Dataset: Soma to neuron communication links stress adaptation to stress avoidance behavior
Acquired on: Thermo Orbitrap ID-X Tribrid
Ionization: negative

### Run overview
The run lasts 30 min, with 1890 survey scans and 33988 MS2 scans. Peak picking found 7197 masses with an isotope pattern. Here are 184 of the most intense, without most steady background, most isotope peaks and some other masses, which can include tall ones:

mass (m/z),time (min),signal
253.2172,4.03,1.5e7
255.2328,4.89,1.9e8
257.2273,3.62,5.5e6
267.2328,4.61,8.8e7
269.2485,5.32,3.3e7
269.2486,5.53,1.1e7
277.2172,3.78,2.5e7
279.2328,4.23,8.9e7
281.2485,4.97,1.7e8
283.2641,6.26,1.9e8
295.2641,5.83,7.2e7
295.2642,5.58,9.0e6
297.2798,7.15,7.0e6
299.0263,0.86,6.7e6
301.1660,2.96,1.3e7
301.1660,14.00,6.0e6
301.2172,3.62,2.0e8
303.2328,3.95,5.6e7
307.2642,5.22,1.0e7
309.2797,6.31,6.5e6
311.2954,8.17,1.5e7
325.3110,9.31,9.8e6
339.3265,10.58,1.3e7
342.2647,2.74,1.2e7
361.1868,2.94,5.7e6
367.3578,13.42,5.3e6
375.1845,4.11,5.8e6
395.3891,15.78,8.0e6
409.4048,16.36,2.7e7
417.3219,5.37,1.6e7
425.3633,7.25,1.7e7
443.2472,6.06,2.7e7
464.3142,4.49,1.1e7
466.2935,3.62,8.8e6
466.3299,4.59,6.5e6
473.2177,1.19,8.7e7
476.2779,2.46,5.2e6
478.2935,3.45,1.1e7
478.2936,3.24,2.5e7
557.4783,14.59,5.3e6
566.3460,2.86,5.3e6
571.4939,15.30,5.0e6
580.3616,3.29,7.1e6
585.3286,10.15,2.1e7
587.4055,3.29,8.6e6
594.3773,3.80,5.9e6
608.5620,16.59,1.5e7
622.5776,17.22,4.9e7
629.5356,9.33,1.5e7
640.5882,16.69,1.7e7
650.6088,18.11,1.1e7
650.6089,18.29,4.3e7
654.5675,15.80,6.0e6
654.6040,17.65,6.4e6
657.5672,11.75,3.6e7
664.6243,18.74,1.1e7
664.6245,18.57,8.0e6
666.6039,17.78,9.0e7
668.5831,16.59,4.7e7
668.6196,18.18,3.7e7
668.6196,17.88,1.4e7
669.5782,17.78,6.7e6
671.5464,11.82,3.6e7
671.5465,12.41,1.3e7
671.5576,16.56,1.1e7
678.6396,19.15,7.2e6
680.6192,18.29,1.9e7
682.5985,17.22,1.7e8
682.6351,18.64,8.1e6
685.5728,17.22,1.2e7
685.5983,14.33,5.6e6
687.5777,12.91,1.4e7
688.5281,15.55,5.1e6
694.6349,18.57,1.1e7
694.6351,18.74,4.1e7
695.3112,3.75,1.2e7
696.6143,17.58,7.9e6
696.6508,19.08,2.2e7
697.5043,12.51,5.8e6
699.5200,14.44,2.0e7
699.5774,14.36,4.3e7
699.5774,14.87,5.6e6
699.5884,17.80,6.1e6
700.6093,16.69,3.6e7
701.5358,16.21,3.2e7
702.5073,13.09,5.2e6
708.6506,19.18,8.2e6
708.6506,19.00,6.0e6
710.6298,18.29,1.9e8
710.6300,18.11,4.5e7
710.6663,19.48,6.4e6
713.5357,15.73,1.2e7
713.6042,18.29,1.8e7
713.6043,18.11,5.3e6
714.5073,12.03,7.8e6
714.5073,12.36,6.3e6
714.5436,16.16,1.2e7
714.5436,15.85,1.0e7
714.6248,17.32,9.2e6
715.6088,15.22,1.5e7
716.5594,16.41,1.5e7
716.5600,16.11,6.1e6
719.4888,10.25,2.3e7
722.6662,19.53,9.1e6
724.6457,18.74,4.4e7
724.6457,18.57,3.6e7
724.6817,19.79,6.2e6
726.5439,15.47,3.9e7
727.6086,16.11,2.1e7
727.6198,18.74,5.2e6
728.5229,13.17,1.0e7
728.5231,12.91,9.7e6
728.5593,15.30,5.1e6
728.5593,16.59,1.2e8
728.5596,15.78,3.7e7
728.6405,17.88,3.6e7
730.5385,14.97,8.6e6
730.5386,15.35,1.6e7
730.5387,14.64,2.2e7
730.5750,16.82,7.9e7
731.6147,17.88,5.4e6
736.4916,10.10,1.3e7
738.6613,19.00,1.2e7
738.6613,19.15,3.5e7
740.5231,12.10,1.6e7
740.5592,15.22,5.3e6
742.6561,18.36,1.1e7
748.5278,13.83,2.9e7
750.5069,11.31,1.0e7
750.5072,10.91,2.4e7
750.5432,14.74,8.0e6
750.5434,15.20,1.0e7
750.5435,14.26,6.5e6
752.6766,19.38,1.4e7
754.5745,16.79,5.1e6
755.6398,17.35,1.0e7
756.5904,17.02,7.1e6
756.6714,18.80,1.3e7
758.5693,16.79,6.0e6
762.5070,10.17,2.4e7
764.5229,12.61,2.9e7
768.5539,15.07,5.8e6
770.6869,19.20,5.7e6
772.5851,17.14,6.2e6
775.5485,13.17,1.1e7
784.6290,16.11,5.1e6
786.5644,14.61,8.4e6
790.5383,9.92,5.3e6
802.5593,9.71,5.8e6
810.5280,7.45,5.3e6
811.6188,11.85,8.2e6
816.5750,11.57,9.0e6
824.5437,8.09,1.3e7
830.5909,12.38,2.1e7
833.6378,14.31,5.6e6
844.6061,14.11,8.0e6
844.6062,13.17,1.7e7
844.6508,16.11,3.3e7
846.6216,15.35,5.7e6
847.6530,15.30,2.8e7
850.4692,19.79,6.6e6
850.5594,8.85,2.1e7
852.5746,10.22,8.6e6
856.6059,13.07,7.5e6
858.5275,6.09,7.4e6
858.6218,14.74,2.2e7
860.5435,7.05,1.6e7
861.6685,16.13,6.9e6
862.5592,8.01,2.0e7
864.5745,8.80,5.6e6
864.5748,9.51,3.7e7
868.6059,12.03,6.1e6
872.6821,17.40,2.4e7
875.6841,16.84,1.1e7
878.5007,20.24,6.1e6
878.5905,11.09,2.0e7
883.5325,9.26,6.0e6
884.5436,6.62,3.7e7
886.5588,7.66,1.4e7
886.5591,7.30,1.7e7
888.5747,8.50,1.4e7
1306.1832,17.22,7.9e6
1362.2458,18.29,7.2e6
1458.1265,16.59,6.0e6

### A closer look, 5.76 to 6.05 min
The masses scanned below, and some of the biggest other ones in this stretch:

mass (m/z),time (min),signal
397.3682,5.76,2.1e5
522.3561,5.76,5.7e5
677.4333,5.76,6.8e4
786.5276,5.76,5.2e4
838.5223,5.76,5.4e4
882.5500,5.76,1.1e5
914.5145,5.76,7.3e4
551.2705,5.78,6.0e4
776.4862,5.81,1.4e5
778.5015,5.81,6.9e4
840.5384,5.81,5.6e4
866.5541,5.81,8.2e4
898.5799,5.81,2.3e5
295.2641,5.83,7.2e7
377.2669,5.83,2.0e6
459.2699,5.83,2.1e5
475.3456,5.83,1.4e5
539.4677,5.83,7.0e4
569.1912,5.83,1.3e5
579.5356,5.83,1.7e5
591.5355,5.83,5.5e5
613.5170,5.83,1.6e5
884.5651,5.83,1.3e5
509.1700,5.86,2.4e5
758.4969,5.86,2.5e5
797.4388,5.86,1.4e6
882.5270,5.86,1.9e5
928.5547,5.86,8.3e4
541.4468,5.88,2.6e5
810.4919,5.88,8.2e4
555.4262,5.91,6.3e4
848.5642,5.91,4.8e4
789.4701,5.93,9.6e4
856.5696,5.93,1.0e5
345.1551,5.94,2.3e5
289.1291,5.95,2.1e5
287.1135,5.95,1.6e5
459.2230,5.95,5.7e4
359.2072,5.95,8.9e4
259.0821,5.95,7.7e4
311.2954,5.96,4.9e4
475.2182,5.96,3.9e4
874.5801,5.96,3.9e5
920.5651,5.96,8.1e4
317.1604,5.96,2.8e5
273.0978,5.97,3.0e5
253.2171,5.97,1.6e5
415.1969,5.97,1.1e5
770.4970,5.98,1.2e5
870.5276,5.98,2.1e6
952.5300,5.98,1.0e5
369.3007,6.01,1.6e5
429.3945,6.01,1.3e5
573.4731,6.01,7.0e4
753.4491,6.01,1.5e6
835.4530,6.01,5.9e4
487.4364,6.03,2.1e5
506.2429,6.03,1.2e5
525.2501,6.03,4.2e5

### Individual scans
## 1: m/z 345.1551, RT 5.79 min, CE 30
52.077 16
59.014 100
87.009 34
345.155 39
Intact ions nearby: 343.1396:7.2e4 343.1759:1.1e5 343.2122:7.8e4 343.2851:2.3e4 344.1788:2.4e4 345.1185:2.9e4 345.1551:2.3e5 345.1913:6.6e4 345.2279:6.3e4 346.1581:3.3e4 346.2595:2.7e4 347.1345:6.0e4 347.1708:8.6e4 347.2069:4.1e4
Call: Composition C16H25O8-; not identified further.
Peak formulas, by exact mass: 345.155: C16H25O8- precursor; 87.009: C3H3O3-; 59.014: C2H3O2-

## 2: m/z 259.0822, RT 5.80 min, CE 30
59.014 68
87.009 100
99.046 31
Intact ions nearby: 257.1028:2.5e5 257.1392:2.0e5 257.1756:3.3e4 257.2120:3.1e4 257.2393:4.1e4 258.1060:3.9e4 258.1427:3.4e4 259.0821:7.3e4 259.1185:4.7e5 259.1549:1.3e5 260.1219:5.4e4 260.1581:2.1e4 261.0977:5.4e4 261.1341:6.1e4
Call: Composition C11H15O7-; not identified further.
Peak formulas, by exact mass: 99.046: C5H7O2- (loss of C6H8O5); 87.009: C3H3O3- (loss of C8H12O4); 59.014: C2H3O2-

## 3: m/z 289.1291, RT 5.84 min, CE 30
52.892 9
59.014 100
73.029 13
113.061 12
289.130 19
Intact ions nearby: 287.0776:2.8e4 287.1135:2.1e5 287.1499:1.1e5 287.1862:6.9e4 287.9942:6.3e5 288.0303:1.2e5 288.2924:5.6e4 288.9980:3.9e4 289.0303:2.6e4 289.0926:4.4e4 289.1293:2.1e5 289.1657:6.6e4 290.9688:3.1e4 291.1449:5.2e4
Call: Composition C13H21O7-; not identified further.
Peak formulas, by exact mass: 289.130: C13H21O7- precursor; 113.061: C6H9O2- (loss of C7H12O5); 73.029: C3H5O2-; 59.014: C2H3O2-

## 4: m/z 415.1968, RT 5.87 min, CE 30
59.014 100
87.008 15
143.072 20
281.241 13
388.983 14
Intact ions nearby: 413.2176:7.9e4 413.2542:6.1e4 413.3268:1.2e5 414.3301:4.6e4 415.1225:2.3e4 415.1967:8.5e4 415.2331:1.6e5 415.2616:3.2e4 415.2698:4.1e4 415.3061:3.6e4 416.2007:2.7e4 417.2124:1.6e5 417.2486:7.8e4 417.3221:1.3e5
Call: Tentative composition C20H31O9-. The spectrum may be mixed.
Peak formulas, by exact mass: 143.072: C7H11O3-; 87.008: C3H3O3-; 59.014: C2H3O2-

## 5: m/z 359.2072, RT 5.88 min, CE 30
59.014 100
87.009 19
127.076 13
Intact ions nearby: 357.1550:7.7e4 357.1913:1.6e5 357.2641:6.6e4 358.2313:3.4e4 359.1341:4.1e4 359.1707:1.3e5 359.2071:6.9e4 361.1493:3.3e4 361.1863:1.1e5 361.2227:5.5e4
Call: Composition C18H31O7-; not identified further.
Peak formulas, by exact mass: 127.076: C7H11O2-; 87.009: C3H3O3-; 59.014: C2H3O2-

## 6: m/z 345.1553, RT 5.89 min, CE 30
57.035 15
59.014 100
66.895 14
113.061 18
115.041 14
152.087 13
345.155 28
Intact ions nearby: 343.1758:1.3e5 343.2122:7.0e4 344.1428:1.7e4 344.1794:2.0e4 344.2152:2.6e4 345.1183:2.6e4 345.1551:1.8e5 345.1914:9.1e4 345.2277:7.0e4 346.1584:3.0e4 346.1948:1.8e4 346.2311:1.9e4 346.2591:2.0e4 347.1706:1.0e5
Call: Composition C16H25O8-; not identified further.
Peak formulas, by exact mass: 345.155: C16H25O8- precursor; 115.041: C5H7O3-; 113.061: C6H9O2-; 59.014: C2H3O2-; 57.035: C3H5O-

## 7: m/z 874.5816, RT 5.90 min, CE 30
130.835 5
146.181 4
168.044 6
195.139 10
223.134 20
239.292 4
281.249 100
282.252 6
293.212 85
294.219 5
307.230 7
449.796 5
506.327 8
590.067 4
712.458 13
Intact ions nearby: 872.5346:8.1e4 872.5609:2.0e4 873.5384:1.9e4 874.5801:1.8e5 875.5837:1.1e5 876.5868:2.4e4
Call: Probably PC 36:3;O2, C44H82NO10P, as [M+CH3COO]-.
Peak formulas, by exact mass: 293.212: C18H29O3-; 281.249: C18H33O2-; 223.134: C13H19O3-; 195.139: C12H19O2-; 168.044: C4H11NO4P-

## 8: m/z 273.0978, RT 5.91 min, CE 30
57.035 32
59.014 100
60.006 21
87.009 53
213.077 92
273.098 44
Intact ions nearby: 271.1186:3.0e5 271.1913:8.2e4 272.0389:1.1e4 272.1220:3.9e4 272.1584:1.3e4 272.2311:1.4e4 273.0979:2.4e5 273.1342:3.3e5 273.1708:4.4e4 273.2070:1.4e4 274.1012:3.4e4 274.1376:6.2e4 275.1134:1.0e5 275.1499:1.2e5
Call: Composition C12H17O7-; not identified further.
Peak formulas, by exact mass: 273.098: C12H17O7- precursor; 213.077: C10H13O5- (loss of C2H4O2); 87.009: C3H3O3- (loss of C9H14O4); 59.014: C2H3O2-; 57.035: C3H5O-

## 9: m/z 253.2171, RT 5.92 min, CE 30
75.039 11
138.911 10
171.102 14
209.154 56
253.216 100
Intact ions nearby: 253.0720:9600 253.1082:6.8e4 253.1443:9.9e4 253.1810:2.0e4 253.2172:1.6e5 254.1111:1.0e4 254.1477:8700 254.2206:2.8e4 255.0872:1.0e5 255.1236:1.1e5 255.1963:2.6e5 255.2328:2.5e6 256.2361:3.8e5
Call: Composition C16H29O2-; not identified further. A better scan would help confirm this. The spectrum may be mixed.

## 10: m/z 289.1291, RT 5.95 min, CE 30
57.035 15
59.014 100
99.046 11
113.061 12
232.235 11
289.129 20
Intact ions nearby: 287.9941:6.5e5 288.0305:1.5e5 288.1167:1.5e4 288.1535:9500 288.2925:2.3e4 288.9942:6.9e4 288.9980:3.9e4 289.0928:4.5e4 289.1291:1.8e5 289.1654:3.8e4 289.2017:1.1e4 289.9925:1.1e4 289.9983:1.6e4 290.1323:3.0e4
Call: Tentative composition C13H21O7-. The spectrum may be mixed.
Peak formulas, by exact mass: 289.129: C13H21O7- precursor; 113.061: C6H9O2- (loss of C7H12O5); 99.046: C5H7O2- (loss of C8H14O5); 59.014: C2H3O2-; 57.035: C3H5O-

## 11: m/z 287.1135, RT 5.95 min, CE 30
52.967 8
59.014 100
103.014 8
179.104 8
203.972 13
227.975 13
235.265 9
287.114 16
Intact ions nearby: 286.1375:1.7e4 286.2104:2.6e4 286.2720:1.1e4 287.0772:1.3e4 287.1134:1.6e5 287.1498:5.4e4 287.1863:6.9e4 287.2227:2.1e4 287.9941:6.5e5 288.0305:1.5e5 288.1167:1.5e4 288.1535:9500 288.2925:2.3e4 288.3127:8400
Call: Composition C13H19O7-; not identified further. A better scan would help confirm this.
Peak formulas, by exact mass: 287.114: C13H19O7- precursor; 59.014: C2H3O2-

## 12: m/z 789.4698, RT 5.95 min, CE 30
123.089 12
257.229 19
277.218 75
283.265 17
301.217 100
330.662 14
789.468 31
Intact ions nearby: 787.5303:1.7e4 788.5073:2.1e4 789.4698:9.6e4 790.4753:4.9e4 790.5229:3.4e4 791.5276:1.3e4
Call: C44H70O10P-; most likely C44H71O10P as [M-H]-. No structure assigned. Likely class: Glycerophospholipids.
Peak formulas, by exact mass: 789.468: C44H70O10P- precursor; 301.217: C20H29O2-; 283.265: C18H35O2-; 277.218: C18H29O2-

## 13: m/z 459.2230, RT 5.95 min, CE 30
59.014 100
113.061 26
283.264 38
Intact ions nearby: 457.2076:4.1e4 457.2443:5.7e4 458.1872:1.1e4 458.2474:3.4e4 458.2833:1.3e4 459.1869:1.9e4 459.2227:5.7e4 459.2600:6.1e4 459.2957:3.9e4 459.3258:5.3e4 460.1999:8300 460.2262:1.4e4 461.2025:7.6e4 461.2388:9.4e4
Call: Tentative composition C22H35O10-. Another ion of the same compound would help confirm this. The spectrum may be mixed.
Peak formulas, by exact mass: 113.061: C6H9O2-; 59.014: C2H3O2-

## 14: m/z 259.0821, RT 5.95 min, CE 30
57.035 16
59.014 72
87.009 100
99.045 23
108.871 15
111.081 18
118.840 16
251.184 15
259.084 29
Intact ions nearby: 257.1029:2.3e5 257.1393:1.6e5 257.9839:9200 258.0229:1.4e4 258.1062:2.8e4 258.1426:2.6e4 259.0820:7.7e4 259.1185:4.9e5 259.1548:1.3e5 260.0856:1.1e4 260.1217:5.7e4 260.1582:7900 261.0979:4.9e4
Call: Composition C11H15O7-; not identified further.
Peak formulas, by exact mass: 259.084: C11H15O7- precursor; 111.081: C7H11O- (loss of C4H4O6); 99.045: C5H7O2- (loss of C6H8O5); 87.009: C3H3O3- (loss of C8H12O4); 59.014: C2H3O2-; 57.035: C3H5O-

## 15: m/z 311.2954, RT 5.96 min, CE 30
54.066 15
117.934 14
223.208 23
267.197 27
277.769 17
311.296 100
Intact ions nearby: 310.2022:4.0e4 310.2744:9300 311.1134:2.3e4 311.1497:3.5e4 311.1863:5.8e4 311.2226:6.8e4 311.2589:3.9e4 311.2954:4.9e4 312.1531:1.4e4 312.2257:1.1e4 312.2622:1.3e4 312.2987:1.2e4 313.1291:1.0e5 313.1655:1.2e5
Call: Tentative composition C20H39O2-. A better scan would help confirm this. The spectrum may be mixed.

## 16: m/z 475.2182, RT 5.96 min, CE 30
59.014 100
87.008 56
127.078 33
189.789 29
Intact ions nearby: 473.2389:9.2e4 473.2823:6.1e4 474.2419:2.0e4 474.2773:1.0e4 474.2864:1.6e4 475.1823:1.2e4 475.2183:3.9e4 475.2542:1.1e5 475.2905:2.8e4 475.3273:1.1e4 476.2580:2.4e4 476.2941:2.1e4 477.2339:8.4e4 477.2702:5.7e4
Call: Composition C22H35O11-; not identified further. Another ion of the same compound would help confirm this.
Peak formulas, by exact mass: 87.008: C3H3O3-; 59.014: C2H3O2-

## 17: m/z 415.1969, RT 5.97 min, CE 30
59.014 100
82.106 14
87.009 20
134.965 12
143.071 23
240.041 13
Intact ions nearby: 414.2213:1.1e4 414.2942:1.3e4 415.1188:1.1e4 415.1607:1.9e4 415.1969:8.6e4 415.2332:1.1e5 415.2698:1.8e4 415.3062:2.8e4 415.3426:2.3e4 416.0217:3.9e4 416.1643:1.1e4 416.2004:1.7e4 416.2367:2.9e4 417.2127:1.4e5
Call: Tentative composition C20H31O9-. The spectrum may be mixed.
Peak formulas, by exact mass: 143.071: C7H11O3-; 87.009: C3H3O3-; 59.014: C2H3O2-

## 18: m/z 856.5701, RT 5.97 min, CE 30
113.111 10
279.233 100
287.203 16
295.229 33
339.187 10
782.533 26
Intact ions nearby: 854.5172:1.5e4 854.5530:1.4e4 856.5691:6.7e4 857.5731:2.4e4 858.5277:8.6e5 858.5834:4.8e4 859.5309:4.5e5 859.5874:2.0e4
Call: Probably PC 36:4;O, C44H80NO9P, as [M+CH3COO]-.
Peak formulas, by exact mass: 782.533: C43H77NO9P- (loss of C3H6O2); 279.233: C18H31O2-

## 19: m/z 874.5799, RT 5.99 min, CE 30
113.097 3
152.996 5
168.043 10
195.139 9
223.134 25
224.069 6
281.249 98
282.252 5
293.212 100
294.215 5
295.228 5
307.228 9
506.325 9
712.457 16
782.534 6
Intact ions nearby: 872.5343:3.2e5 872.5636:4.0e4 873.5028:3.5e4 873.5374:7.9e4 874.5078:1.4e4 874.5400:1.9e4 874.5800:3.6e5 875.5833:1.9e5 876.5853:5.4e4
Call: Probably PC 36:3;O2, C44H82NO10P, as [M+CH3COO]-.
Peak formulas, by exact mass: 782.534: C43H77NO9P- (loss of C3H8O3); 712.457: C38H67NO9P- (loss of C8H18O3); 506.325: C25H49NO7P-; 307.228: C19H31O3-; 295.228: C18H31O3-; 293.212: C18H29O3-; 281.249: C18H33O2-; 224.069: C7H15NO5P-; 223.134: C13H19O3-; 195.139: C12H19O2-; 168.043: C4H11NO4P-; 152.996: C3H6O5P-

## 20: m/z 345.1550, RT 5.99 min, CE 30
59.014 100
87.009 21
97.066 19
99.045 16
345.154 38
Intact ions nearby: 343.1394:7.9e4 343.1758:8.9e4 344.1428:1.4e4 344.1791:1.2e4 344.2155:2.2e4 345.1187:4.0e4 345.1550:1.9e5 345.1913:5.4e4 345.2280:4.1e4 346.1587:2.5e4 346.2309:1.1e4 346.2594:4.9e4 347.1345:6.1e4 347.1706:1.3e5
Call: Composition C16H25O8-; not identified further.
Peak formulas, by exact mass: 345.154: C16H25O8- precursor; 99.045: C5H7O2-; 97.066: C6H9O-; 87.009: C3H3O3-; 59.014: C2H3O2-

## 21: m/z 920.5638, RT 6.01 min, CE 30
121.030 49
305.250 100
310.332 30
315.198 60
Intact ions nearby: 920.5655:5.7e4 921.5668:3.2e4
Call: Tentative composition C50H83NO12P-. A better scan would help confirm this.

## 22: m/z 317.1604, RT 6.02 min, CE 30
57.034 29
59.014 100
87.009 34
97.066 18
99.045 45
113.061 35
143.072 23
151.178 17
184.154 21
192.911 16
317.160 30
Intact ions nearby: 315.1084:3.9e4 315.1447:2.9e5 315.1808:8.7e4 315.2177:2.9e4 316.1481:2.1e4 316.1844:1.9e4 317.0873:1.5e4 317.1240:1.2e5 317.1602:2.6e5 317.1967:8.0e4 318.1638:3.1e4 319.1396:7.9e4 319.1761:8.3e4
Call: Composition C15H25O7-; not identified further.
Peak formulas, by exact mass: 317.160: C15H25O7- precursor; 143.072: C7H11O3- (loss of C8H14O4); 113.061: C6H9O2-; 99.045: C5H7O2-; 97.066: C6H9O-; 87.009: C3H3O3-; 59.014: C2H3O2-; 57.034: C3H5O-

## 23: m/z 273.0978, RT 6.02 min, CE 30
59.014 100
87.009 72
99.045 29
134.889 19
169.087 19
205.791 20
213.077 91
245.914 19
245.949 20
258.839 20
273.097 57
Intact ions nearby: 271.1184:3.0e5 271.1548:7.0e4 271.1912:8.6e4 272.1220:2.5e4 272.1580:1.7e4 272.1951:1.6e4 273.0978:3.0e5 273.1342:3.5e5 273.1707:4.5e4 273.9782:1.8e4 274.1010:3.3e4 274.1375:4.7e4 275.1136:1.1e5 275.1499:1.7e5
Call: Composition C12H17O7-; not identified further.
Peak formulas, by exact mass: 273.097: C12H17O7- precursor; 213.077: C10H13O5- (loss of C2H4O2); 169.087: C9H13O3- (loss of C3H4O4); 99.045: C5H7O2- (loss of C7H10O5); 87.009: C3H3O3- (loss of C9H14O4); 59.014: C2H3O2-

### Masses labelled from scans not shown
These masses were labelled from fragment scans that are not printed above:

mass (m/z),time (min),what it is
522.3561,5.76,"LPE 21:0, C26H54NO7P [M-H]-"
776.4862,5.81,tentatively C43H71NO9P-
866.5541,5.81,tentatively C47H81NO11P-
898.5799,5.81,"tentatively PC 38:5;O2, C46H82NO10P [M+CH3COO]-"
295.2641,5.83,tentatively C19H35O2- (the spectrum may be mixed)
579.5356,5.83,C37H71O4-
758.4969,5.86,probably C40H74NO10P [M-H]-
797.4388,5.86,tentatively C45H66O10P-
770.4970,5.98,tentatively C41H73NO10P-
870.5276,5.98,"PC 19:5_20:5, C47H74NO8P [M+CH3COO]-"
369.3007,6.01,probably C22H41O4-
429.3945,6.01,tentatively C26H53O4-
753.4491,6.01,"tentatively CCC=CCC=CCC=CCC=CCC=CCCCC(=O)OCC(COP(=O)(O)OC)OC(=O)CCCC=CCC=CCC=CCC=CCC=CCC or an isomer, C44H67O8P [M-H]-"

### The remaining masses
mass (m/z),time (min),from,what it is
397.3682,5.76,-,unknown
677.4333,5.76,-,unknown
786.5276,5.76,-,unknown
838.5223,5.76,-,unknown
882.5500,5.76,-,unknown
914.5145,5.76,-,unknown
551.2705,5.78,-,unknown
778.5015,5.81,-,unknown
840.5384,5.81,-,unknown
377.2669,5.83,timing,probably [M-H+CH3COONa]- of the molecule that gives 295.2641 (tentatively C19H36O2)
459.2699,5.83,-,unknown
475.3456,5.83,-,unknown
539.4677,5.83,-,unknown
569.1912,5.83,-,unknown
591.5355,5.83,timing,probably [2M-H]- of the molecule that gives 295.2641 (tentatively C19H36O2)
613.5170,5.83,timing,probably [2M+Na-2H]- of the molecule that gives 295.2641 (tentatively C19H36O2)
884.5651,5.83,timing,probably [M+HCOO]- of the molecule that gives 898.5799 (tentatively PC 38:5;O2)
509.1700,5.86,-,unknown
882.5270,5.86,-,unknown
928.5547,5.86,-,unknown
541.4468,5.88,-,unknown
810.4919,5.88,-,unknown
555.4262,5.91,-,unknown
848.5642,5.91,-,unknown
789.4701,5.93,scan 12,probably C44H71O10P [M-H]-
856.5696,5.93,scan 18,"likely PC 36:4;O, C44H80NO9P [M+CH3COO]-"
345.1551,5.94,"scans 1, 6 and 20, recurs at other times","C16H25O8- (perhaps background, or a peak's tail)"
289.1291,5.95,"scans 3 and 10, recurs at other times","C13H21O7- (perhaps background, or a peak's tail)"
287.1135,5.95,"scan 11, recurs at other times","probably C13H19O7- (perhaps background, or a peak's tail)"
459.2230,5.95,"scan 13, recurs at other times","tentatively C22H35O10- (the spectrum may be mixed) (perhaps background, or a peak's tail)"
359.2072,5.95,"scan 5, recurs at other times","C18H31O7- (perhaps background, or a peak's tail)"
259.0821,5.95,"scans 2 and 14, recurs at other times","C11H15O7- (perhaps background, or a peak's tail)"
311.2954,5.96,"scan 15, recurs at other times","tentatively C20H39O2- (the spectrum may be mixed) (perhaps background, or a peak's tail)"
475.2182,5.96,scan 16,probably C22H35O11-
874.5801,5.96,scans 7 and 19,"likely PC 36:3;O2, C44H82NO10P [M+CH3COO]-"
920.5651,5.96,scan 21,tentatively C50H83NO12P-
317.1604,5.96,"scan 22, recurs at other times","C15H25O7- (perhaps background, or a peak's tail)"
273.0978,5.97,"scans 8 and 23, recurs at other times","C12H17O7- (perhaps background, or a peak's tail)"
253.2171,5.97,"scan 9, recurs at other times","probably C16H29O2- (the spectrum may be mixed) (perhaps background, or a peak's tail)"
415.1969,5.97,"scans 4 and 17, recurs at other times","tentatively C20H31O9- (the spectrum may be mixed) (perhaps background, or a peak's tail)"
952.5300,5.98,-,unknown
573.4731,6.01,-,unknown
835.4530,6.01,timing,probably [M-H+CH3COONa]- of the molecule that gives 753.4491 (C44H67O8P)
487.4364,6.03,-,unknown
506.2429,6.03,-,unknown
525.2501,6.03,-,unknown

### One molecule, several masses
- At 5.81 min, 2 masses probably come from one molecule, tentatively PC 38:5;O2 (C46H82NO10P): 898.5799 [M+CH3COO]- and 884.5651 [M+HCOO]-.
- At 5.83 min, 4 masses probably come from one molecule, C19H36O2: 295.2641 [M-H]-, 377.2669 [M-H+CH3COONa]-, 591.5355 [2M-H]- and 613.5170 [2M+Na-2H]-.
- At 6.01 min, 2 masses probably come from one molecule, tentatively CCC=CCC=CCC=CCC=CCC=CCCCC(=O)OCC(COP(=O)(O)OC)OC(=O)CCCC=CCC=CCC=CCC=CCC=CCC or an isomer (C44H67O8P): 753.4491 [M-H]- and 835.4530 [M-H+CH3COONa]-.